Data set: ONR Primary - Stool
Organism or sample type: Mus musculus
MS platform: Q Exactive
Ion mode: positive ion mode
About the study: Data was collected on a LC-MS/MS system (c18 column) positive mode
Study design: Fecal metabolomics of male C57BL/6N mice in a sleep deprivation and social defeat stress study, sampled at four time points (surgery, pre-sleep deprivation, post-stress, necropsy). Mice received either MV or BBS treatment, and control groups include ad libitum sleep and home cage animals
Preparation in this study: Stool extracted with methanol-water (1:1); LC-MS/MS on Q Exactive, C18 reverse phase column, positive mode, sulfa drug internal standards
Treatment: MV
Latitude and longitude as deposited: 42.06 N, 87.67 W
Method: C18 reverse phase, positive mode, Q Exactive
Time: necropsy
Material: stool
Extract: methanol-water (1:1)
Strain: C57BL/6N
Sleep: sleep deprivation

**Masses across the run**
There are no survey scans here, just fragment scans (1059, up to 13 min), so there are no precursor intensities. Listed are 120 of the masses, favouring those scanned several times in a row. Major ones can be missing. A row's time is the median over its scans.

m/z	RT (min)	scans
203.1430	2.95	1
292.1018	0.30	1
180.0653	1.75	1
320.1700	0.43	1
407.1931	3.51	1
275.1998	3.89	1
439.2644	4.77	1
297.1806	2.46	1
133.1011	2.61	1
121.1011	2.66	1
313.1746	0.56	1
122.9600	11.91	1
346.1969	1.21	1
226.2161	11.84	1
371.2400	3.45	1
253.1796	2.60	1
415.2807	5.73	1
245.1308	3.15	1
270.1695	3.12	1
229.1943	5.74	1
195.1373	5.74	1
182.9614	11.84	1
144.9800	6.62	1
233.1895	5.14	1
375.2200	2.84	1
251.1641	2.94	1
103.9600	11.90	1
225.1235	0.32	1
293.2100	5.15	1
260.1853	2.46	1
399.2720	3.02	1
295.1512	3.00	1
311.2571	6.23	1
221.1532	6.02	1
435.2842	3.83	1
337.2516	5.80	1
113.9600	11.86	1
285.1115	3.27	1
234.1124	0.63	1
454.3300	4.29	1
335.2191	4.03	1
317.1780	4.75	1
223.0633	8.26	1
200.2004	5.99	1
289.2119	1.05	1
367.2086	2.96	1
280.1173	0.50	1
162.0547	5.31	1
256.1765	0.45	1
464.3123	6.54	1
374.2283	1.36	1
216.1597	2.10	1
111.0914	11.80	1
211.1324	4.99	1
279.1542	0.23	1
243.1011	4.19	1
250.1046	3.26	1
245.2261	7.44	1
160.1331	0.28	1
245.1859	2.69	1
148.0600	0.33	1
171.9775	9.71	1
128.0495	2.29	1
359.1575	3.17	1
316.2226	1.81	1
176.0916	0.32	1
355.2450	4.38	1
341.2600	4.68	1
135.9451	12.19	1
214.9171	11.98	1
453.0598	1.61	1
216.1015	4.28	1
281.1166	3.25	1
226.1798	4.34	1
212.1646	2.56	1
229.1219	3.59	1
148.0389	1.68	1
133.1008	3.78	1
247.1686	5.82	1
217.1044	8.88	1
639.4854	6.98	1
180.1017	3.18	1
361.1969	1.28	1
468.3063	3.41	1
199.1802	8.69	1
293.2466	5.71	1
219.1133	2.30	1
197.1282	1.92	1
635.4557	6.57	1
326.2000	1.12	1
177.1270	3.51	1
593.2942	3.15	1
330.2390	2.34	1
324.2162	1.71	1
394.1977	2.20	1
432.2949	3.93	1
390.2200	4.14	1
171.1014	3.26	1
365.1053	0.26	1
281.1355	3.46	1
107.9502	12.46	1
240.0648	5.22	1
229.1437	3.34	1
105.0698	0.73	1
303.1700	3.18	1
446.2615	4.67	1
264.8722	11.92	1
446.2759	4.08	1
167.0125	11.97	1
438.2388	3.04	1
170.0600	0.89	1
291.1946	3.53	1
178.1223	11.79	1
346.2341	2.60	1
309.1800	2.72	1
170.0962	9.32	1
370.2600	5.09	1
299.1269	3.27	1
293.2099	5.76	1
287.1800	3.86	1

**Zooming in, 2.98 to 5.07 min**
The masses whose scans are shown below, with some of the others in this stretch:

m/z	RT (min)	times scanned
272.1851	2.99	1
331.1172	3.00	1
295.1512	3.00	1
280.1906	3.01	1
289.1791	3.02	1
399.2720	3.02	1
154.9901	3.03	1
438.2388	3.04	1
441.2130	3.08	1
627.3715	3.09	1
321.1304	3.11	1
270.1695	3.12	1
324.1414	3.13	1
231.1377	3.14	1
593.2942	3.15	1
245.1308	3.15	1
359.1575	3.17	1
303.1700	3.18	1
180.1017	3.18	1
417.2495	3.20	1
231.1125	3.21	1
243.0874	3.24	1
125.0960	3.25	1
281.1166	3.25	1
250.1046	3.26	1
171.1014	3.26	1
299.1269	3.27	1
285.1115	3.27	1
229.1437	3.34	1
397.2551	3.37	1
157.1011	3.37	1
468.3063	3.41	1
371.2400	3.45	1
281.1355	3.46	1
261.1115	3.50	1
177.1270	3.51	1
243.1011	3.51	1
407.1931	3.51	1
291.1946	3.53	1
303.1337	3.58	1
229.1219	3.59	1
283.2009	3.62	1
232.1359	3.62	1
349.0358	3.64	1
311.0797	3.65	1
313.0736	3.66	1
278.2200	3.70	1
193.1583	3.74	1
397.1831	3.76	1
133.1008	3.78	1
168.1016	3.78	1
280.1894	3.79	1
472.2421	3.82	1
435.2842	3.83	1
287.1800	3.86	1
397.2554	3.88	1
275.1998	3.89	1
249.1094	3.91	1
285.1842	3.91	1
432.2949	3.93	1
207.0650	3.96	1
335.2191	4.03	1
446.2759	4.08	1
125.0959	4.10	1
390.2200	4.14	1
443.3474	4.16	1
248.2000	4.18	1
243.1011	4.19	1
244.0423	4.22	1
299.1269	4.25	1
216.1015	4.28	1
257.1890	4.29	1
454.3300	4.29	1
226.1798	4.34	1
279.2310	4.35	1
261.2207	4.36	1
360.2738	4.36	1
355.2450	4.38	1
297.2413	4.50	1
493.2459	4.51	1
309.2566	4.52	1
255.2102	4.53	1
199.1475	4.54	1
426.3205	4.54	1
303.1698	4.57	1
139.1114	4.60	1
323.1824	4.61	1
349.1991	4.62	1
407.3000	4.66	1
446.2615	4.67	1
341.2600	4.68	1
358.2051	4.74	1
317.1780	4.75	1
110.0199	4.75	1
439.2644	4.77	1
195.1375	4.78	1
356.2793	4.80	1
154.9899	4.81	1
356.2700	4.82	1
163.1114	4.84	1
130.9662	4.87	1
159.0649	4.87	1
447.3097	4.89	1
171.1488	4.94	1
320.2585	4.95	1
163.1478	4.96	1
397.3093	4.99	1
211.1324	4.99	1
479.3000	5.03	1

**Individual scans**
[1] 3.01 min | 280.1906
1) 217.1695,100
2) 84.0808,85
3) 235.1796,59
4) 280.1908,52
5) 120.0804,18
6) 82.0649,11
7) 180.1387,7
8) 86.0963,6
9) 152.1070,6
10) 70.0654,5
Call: Fragments with one fitting formula: 152.1070 C9H14NO+, 120.0804 C8H10N+, 86.0963 C5H12N+, 84.0808 C5H10N+, 82.0649 C5H8N+.

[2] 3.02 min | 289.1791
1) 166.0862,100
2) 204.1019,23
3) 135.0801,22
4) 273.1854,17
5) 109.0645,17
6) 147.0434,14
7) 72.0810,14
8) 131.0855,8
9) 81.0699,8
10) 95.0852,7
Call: Fragments with one fitting formula: 131.0855 C10H11+, 95.0852 C7H11+, 81.0699 C6H9+, 72.0810 C4H10N+.

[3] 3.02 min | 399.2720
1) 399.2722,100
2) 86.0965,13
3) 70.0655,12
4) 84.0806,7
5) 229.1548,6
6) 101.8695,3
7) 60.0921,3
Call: Fragments with one fitting formula: 86.0965 C5H12N+, 84.0806 C5H10N+, 70.0655 C4H8N+.

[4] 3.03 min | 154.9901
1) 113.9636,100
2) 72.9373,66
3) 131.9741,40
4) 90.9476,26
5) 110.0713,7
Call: Likely inorganic or metal-containing ion.

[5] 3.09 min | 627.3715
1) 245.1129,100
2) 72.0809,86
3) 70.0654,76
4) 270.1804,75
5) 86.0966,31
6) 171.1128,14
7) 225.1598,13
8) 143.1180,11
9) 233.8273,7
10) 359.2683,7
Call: Fragment formulas: 270.1804 C13H24N3O3+, 245.1129 C10H17N2O5+, 171.1128 C8H15N2O2+, 86.0966 C5H12N+, 72.0809 C4H10N+, 70.0654 C4H8N+. Ion C29H51N6O9+, likely [M+H]+ of C29H50N6O9; structure open. Likely class: Polypeptides.

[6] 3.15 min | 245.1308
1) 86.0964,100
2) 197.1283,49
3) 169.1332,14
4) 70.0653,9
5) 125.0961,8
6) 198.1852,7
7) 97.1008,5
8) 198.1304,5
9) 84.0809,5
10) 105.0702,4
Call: Peaks explained: 197.1283 C10H17N2O2+, 169.1332 C9H17N2O+, 125.0961 C8H13O+, 97.1008 C7H13+, 86.0964 C5H12N+, 70.0653 C4H8N+. Ion C11H21N2O2S+, likely [M+H]+ of C11H20N2O2S; structure open.
Candidates for C11H20N2O2S [M+H]+, with the chance of each: 3-butan-2-yl-6-(2-methylsulfanylethyl)piperazine-2,5-dione, CCC(C)C1NC(=O)C(CCSC)NC1=O (in silico), p=0.06; cyclo(L-leucyl-methionyl), CSCCC1NC(=O)C(CC(C)C)NC1=O, p=0.06; none of these, p=0.88

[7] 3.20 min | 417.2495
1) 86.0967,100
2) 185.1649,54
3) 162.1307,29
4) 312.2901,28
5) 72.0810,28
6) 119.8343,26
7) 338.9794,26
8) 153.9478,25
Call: Best ion formula, uncertain: C22H33N4O4+. The call may need more than this one scan.
Candidates for C22H32N4O4 [M+H]+, with the chance of each: CCC(C)C(NC(=O)C(NC(=O)C(N)Cc1c[nH]c2ccccc12)C(C)C)C(=O)O, p=0.20; CC(C)CC(NC(=O)C(NC(=O)C(N)Cc1c[nH]c2ccccc12)C(C)C)C(=O)O, p=0.09; none of these, p=0.71

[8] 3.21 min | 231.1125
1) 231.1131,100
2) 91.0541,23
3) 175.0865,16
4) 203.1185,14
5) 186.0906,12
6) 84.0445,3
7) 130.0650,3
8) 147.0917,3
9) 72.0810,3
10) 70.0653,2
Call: Fragment formulas: 203.1185 C12H15N2O+, 186.0906 C12H12NO+, 175.0865 C10H11N2O+, 91.0541 C7H7+. Ion formula C13H15N2O2+; adduct and structure open. Likely class: Carboxylic acids and derivatives.

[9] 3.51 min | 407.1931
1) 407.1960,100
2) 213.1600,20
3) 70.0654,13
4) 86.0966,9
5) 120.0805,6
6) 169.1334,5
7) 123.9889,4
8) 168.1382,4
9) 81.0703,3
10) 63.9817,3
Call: Ion C22H28N2NaO4+, likely [M+Na]+ of C22H28N2O4; structure open. Another ion of the same compound would help confirm this.

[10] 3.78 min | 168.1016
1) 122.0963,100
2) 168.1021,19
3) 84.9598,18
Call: [M+H]+ of C9H13NO2; best candidate, uncertain: 3-methyl-2-pyrrol-1-ylbutanoic acid, CC(C)C(C(=O)O)n1cccc1.
Candidates for C9H13NO2 [M+H]+, with the chance of each: 3-methyl-2-pyrrol-1-ylbutanoic acid, CC(C)C(C(=O)O)n1cccc1, p=0.63; 2-methyl-2-pyrrol-1-ylbutanoic acid, CCC(C)(C(=O)O)n1cccc1, p=0.03; none of these, p=0.34

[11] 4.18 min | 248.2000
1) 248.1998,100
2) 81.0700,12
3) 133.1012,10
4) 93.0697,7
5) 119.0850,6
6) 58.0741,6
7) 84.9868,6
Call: Ion formula C16H26NO+; adduct and structure open.

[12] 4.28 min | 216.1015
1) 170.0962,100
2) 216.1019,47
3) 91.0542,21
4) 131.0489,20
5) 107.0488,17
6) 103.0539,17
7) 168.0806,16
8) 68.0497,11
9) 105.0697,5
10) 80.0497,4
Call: Assigned product ions: 170.0962 C12H12N+, 168.0806 C12H10N+, 131.0489 C9H7O+, 107.0488 C7H7O+, 103.0539 C8H7+, 91.0542 C7H7+. Putatively 3-phenyl-2-pyrrolylpropanoic acid (C13H13NO2, [M+H]+): c1cccn1C(Cc1ccccc1)C(=O)O

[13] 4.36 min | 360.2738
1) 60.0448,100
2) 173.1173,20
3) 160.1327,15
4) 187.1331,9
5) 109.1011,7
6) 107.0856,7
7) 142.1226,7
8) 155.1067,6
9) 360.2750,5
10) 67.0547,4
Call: Ion formula C19H38NO5+; adduct and structure open.

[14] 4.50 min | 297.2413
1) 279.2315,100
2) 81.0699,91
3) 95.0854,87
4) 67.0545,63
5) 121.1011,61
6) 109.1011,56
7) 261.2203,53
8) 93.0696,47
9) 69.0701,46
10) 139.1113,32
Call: A weak lead: FA 18:1;O2, C18H34O4, [M+H-H2O]+.

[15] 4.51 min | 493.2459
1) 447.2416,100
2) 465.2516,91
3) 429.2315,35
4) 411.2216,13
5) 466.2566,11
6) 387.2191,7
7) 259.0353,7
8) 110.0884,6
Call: Tentative formulas, best first: C24H37N4O5S+ 0.08. Neutral losses: CO to 465.2516, CH2O2 to 447.2416, CH2O2 + H2O to 429.2315.

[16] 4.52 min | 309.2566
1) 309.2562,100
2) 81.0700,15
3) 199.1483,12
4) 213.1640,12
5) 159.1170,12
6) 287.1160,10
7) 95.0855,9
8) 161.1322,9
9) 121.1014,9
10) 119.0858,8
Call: Ion C23H33+, likely [M+H-2H2O]+ of C23H36O2; structure open.

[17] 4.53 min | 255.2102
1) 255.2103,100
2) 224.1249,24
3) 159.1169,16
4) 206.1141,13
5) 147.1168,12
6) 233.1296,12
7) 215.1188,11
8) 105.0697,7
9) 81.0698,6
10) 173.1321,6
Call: Fragment formulas: 159.1169 C12H15+, 147.1168 C11H15+, 105.0697 C8H9+, 81.0698 C6H9+. Best ion formula, uncertain: C19H27+.
Candidates, with the chance of each: CC12CCCC1C1=CC=C3C=CCCC3(C)C1CC2 as [M+H]+, p=0.13; Androsterone, CC12CCC3C(CCC4CC(O)CCC43C)C1CCC2=O as [M+H-2H2O]+, p=0.04; none of these, p=0.83

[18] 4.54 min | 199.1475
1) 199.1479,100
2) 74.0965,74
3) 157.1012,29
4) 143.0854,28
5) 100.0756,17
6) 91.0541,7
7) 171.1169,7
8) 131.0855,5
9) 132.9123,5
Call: Fragments: 157.1012 C12H13+, 143.0854 C11H11+, 91.0541 C7H7+. Best ion formula, uncertain: C15H19+.

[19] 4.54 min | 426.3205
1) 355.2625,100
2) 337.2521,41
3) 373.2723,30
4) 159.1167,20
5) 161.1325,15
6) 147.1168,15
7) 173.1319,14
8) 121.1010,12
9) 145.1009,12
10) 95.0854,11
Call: Fragments: 355.2625 C24H35O2+, 337.2521 C24H33O+. [M+NH4]+ of C24H40O5, probably Muricholic acid, CC(CCC(=O)O)C1CCC2C3C(O)C(O)C4CC(O)CCC4(C)C3CCC12C.
Candidates for C24H40O5 [M+NH4]+, with the chance of each: Muricholic acid, CC(CCC(=O)O)C1CCC2C3C(O)C(O)C4CC(O)CCC4(C)C3CCC12C, p=0.73; CC(CCC(=O)O)C1CCC2C3C(O)CC4CC(O)CCC4(C)C3C(O)CC12C, p=0.05; none of these, p=0.22

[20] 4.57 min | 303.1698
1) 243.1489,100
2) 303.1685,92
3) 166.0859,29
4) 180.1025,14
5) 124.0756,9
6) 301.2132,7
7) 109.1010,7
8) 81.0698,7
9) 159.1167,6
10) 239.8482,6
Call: Ion C17H23N2O3+, likely [M+H]+ of C17H22N2O3; structure open. This scan alone may not settle the call.
Candidates for C17H22N2O3 [M+H]+, with the chance of each: CCC1=C(C)C(=O)NC1=Cc1[nH]c(C)c(CCC(=O)O)c1C, p=0.16; CCC1=C(CC)C(=Cc2[nH]cc(CCC(=O)O)c2C)NC1=O, p=0.03; CCC1=C(C)C(=O)NC1=Cc1cc(C)c(CCCC(=O)O)[nH]1, p=0.03; none of these, p=0.78

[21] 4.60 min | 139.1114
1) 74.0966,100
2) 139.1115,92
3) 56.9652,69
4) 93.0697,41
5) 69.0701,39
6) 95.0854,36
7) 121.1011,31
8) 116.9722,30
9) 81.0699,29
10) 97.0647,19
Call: Peaks explained: 121.1011 C9H13+, 97.0647 C6H9O+, 95.0854 C7H11+, 93.0697 C7H9+, 81.0699 C6H9+, 69.0701 C5H9+. Ion formula C9H15O+; adduct and structure open.
Candidates, with the chance of each: Trans,cis-2,6-Nonadienal, CCC=CCCC=CC=O as [M+H]+, p=0.05; 4-Hydroxynonenal, CCCCCC(O)C=CC=O as [M+H-H2O]+, p=0.05; 2-prop-2-enylcyclohexan-1-one, C=CCC1CCCCC1=O as [M+H]+, p=0.03; none of these, p=0.87

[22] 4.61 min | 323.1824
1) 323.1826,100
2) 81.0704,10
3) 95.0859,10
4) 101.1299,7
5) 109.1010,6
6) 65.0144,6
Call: Best ion formula, uncertain: C16H28NaO5+.

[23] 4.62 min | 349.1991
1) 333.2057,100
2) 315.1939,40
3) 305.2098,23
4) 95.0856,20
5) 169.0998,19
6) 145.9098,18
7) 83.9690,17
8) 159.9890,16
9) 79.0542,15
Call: Best ion formula, uncertain: C20H29O5+. This scan alone may not settle the call.

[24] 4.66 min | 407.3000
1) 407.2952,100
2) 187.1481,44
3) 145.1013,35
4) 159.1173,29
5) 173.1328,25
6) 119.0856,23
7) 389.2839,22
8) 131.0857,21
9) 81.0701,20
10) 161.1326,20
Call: Tentative formulas, best first: C21H43O7+ 0.75; C22H39N4O3+ 0.11. Top candidate: [M+H]+ of C21H42O7. Assuming C21H43O7+: peaks explained: 187.1481 C14H19+, 173.1328 C13H17+, 159.1173 C12H15+, 145.1013 C11H13+, 131.0857 C10H11+, 119.0856 C9H11+.

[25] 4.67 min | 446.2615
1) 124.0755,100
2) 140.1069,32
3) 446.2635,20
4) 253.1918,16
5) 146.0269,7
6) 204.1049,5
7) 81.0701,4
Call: Fragments with one fitting formula: 140.1069 C8H14NO+, 124.0755 C7H10NO+.

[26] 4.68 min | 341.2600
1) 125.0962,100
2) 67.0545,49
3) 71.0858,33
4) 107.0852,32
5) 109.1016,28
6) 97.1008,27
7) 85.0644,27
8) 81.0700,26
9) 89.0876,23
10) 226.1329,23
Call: Tentative formulas, best first: C20H38O2P+ 0.15. Fragments with one fitting formula: 125.0962 C8H13O+, 109.1016 C8H13+, 107.0852 C8H11+, 71.0858 C5H11+, 67.0545 C5H7+.

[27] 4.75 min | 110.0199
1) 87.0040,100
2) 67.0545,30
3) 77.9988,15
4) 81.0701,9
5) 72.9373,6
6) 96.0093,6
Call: No confident match or formula.

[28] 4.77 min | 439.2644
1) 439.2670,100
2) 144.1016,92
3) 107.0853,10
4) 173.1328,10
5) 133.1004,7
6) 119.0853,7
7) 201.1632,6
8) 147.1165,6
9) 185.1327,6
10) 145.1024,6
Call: Tentative formulas, best first: C19H39N2O9+ 0.25. Fragments with one fitting formula: 173.1328 C13H17+, 147.1165 C11H15+, 133.1004 C10H13+, 119.0853 C9H11+, 107.0853 C8H11+.

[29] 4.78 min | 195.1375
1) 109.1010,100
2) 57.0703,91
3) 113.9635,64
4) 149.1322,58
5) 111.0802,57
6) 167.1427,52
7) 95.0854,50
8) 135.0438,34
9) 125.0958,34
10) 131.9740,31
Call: Assigned ions: 149.1322 C11H17+, 111.0802 C7H11O+, 109.1010 C8H13+, 57.0703 C4H9+. Ion C12H19O2+, likely [M+H]+ of C12H18O2; structure open.

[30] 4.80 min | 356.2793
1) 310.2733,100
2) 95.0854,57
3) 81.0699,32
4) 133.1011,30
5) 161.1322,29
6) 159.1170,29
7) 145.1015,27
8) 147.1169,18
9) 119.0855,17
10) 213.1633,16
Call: Ion C20H38NO4+, likely [M+H]+ of C20H37NO4; structure open. This scan alone may not settle the call.
Candidates for C20H37NO4 [M+H]+, with the chance of each: 18-(carboxymethylamino)octadec-9-enoic acid, O=C(O)CCCCCCCC=CCCCCCCCCNCC(=O)O, p=0.06; NC(CCCCCCCCC=CCCCCCCCC(=O)O)C(=O)O (in silico), p=0.05; none of these, p=0.89

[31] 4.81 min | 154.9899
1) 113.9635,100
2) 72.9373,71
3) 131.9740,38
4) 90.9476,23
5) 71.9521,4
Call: Likely inorganic or metal-containing ion.

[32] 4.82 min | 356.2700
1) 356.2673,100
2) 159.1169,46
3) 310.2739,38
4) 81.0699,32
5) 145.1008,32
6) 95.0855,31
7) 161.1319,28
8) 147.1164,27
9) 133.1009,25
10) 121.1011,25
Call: Tentative formulas, best first: C20H39NO2P+ 0.52. Top candidate: [M+H]+ of C20H38NO2P. Fragments with one fitting formula: 161.1319 C12H17+, 159.1169 C12H15+, 145.1008 C11H13+, 95.0855 C7H11+, 81.0699 C6H9+.

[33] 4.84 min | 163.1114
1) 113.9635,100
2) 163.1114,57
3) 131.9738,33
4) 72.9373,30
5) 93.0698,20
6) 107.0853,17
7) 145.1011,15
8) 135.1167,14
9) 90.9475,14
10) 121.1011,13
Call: Fragment formulas: 145.1011 C11H13+, 107.0853 C8H11+, 93.0698 C7H9+. Best ion formula, uncertain: C11H15O+. Some main peaks are unassigned, so the spectrum may be mixed.

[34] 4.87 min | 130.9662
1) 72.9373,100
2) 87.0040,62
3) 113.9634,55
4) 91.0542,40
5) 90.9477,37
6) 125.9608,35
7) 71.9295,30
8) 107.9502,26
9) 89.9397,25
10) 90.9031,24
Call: Likely inorganic or metal-containing ion.

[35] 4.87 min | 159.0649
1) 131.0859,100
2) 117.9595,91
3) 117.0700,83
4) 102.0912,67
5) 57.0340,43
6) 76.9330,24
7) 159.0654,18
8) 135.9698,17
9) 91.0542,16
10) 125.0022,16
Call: Likely inorganic or metal-containing ion. This scan alone may not settle the call.

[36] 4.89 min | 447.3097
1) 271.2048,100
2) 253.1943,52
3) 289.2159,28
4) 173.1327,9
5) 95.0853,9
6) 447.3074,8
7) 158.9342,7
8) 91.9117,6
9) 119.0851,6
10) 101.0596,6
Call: Ion C27H43O5+, likely [M+H]+ of C27H42O5; structure open.

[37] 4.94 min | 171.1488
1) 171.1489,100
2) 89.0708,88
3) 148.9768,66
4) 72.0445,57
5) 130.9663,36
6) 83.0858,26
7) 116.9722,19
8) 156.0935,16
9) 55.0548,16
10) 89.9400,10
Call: Assigned ions: 89.0708 C3H9N2O+, 83.0858 C6H11+, 72.0445 C3H6NO+, 55.0548 C4H7+. [M+H]+ of C9H18N2O; best candidate, uncertain: 3-Cyclohexyl-1,1-dimethylurea, CN(C)C(=O)NC1CCCCC1.
Candidates for C9H18N2O [M+H]+, with the chance of each: 3-Cyclohexyl-1,1-dimethylurea, CN(C)C(=O)NC1CCCCC1, p=0.58; none of these, p=0.42

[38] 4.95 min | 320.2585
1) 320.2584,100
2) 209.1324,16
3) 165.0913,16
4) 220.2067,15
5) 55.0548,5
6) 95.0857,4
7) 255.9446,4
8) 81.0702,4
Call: Peaks explained: 220.2067 C15H26N+, 165.0913 C10H13O2+, 55.0548 C4H7+. Ion C20H34NO2+, likely [M+H]+ of C20H33NO2; structure open.
Candidates for C20H33NO2 [M+H]+, with the chance of each: CC=C(C)C(=O)OC1CC2CCCC3CCCC(C)(C1CC)N32 (in silico), p=0.15; none of these, p=0.85

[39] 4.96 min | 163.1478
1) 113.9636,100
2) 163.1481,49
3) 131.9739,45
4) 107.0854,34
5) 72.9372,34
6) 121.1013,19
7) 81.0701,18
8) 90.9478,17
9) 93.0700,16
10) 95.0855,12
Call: Ion formula C12H19+; adduct and structure open. This scan alone may not settle the call. Some main peaks are unassigned, so the spectrum may be mixed.

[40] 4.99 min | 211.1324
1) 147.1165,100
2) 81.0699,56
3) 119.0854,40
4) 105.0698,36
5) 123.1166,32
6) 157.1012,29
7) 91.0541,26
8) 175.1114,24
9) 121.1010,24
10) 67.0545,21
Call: Assigned product ions: 147.1165 C11H15+, 119.0854 C9H11+, 105.0698 C8H9+, 81.0699 C6H9+. A weak lead: FA 12:2;O2, C12H20O4, [M+H-H2O]+.

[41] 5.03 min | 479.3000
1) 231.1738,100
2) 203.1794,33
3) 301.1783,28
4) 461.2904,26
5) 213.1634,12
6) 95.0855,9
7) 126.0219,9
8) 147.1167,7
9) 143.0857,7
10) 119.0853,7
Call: Best ion formula, uncertain: C27H43O7+.

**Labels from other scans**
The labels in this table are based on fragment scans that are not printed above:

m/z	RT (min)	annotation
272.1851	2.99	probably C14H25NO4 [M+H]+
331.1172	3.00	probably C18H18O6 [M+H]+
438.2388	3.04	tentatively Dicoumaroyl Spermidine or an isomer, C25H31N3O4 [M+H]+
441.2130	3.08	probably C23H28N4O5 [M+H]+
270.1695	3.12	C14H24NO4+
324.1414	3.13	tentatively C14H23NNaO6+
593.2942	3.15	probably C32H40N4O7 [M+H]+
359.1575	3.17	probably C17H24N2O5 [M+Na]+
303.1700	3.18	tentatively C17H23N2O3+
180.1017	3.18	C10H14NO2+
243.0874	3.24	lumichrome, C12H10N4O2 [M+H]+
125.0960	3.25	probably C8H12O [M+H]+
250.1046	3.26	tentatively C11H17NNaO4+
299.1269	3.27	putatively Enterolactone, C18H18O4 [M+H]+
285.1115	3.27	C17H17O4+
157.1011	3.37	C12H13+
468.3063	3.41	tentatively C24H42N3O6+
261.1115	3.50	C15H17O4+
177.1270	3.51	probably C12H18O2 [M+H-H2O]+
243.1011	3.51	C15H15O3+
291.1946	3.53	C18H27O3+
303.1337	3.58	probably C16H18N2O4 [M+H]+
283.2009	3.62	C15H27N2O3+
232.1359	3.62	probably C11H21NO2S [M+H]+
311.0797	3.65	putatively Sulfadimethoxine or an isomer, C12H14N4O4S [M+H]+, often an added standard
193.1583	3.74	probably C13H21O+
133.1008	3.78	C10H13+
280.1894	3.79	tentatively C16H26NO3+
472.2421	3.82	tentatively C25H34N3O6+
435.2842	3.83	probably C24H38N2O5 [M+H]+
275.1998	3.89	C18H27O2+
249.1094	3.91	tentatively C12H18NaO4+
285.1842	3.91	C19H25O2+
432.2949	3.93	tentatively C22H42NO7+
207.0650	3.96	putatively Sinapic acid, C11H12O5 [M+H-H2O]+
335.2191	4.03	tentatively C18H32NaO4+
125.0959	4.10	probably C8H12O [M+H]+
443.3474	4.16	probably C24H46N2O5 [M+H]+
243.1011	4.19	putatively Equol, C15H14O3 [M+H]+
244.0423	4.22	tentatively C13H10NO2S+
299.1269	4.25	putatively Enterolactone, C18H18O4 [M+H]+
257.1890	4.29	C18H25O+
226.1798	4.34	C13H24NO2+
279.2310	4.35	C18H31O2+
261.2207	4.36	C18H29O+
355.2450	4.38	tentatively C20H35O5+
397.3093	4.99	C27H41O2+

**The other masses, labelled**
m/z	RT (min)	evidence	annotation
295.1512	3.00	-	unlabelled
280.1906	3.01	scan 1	unlabelled
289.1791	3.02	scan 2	unlabelled
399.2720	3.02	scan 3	unlabelled
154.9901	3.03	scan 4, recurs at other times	probably an inorganic or metal-containing ion (perhaps background, or a peak's tail)
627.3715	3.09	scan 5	probably C29H50N6O9 [M+H]+
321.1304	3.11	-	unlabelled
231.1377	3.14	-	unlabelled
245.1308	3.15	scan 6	probably C11H20N2O2S [M+H]+
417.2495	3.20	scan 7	tentatively C22H33N4O4+
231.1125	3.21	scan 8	C13H15N2O2+
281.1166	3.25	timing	probably [M+H-H2O]+ of the molecule that gives 299.1269 (putatively Enterolactone)
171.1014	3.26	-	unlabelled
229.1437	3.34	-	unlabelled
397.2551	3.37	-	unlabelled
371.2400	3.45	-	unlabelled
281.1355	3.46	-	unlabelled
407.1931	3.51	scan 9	probably C22H28N2O4 [M+Na]+
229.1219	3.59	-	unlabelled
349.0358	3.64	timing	probably [M+K]+ of the molecule that gives 311.0797 (putatively Sulfadimethoxine or an isomer), often an added standard
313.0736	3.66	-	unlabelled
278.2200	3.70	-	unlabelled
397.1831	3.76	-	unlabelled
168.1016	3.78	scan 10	tentatively 3-methyl-2-pyrrol-1-ylbutanoic acid, C9H13NO2 [M+H]+
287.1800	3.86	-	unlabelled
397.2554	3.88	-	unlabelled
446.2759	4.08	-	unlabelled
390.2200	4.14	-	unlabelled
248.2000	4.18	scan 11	C16H26NO+
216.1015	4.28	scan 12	putatively 3-phenyl-2-pyrrolylpropanoic acid, C13H13NO2 [M+H]+
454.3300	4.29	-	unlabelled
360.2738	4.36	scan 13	C19H38NO5+
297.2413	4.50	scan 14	tentatively FA 18:1;O2, C18H34O4 [M+H-H2O]+
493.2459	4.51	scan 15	unlabelled
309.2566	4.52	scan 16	probably C23H36O2 [M+H-2H2O]+
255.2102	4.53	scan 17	tentatively C19H27+
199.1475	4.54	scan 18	tentatively C15H19+
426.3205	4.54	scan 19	likely Muricholic acid, C24H40O5 [M+NH4]+
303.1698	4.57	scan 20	probably C17H22N2O3 [M+H]+
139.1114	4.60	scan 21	C9H15O+
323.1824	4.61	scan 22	tentatively C16H28NaO5+
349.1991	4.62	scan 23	tentatively C20H29O5+
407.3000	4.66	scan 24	unlabelled
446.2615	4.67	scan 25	unlabelled
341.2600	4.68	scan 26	unlabelled
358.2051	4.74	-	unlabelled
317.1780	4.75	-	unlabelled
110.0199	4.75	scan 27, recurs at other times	unlabelled (perhaps background, or a peak's tail)
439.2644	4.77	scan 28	unlabelled
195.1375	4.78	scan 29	probably C12H18O2 [M+H]+
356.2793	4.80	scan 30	probably C20H37NO4 [M+H]+
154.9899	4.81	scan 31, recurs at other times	probably an inorganic or metal-containing ion (perhaps background, or a peak's tail)
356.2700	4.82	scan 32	unlabelled
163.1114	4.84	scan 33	tentatively C11H15O+ (the spectrum may be mixed)
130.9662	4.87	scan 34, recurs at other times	probably an inorganic or metal-containing ion (perhaps background, or a peak's tail)
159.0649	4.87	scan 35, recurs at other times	probably an inorganic or metal-containing ion (perhaps background, or a peak's tail)
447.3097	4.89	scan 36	probably C27H42O5 [M+H]+
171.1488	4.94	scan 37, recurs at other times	tentatively 3-Cyclohexyl-1,1-dimethylurea, C9H18N2O [M+H]+ (perhaps background, or a peak's tail)
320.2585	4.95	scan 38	probably C20H33NO2 [M+H]+
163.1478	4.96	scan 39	probably C12H19+ (the spectrum may be mixed)
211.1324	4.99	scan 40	tentatively FA 12:2;O2, C12H20O4 [M+H-H2O]+
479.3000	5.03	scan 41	tentatively C27H43O7+

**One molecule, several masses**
- At 3.27 min, 2 masses probably come from one molecule, putatively Enterolactone (C18H18O4): 299.1269 [M+H]+ and 281.1166 [M+H-H2O]+.
- At 3.65 min, 2 masses probably come from one molecule, putatively Sulfadimethoxine or an isomer (C12H14N4O4S), often an added standard: 311.0797 [M+H]+ and 349.0358 [M+K]+.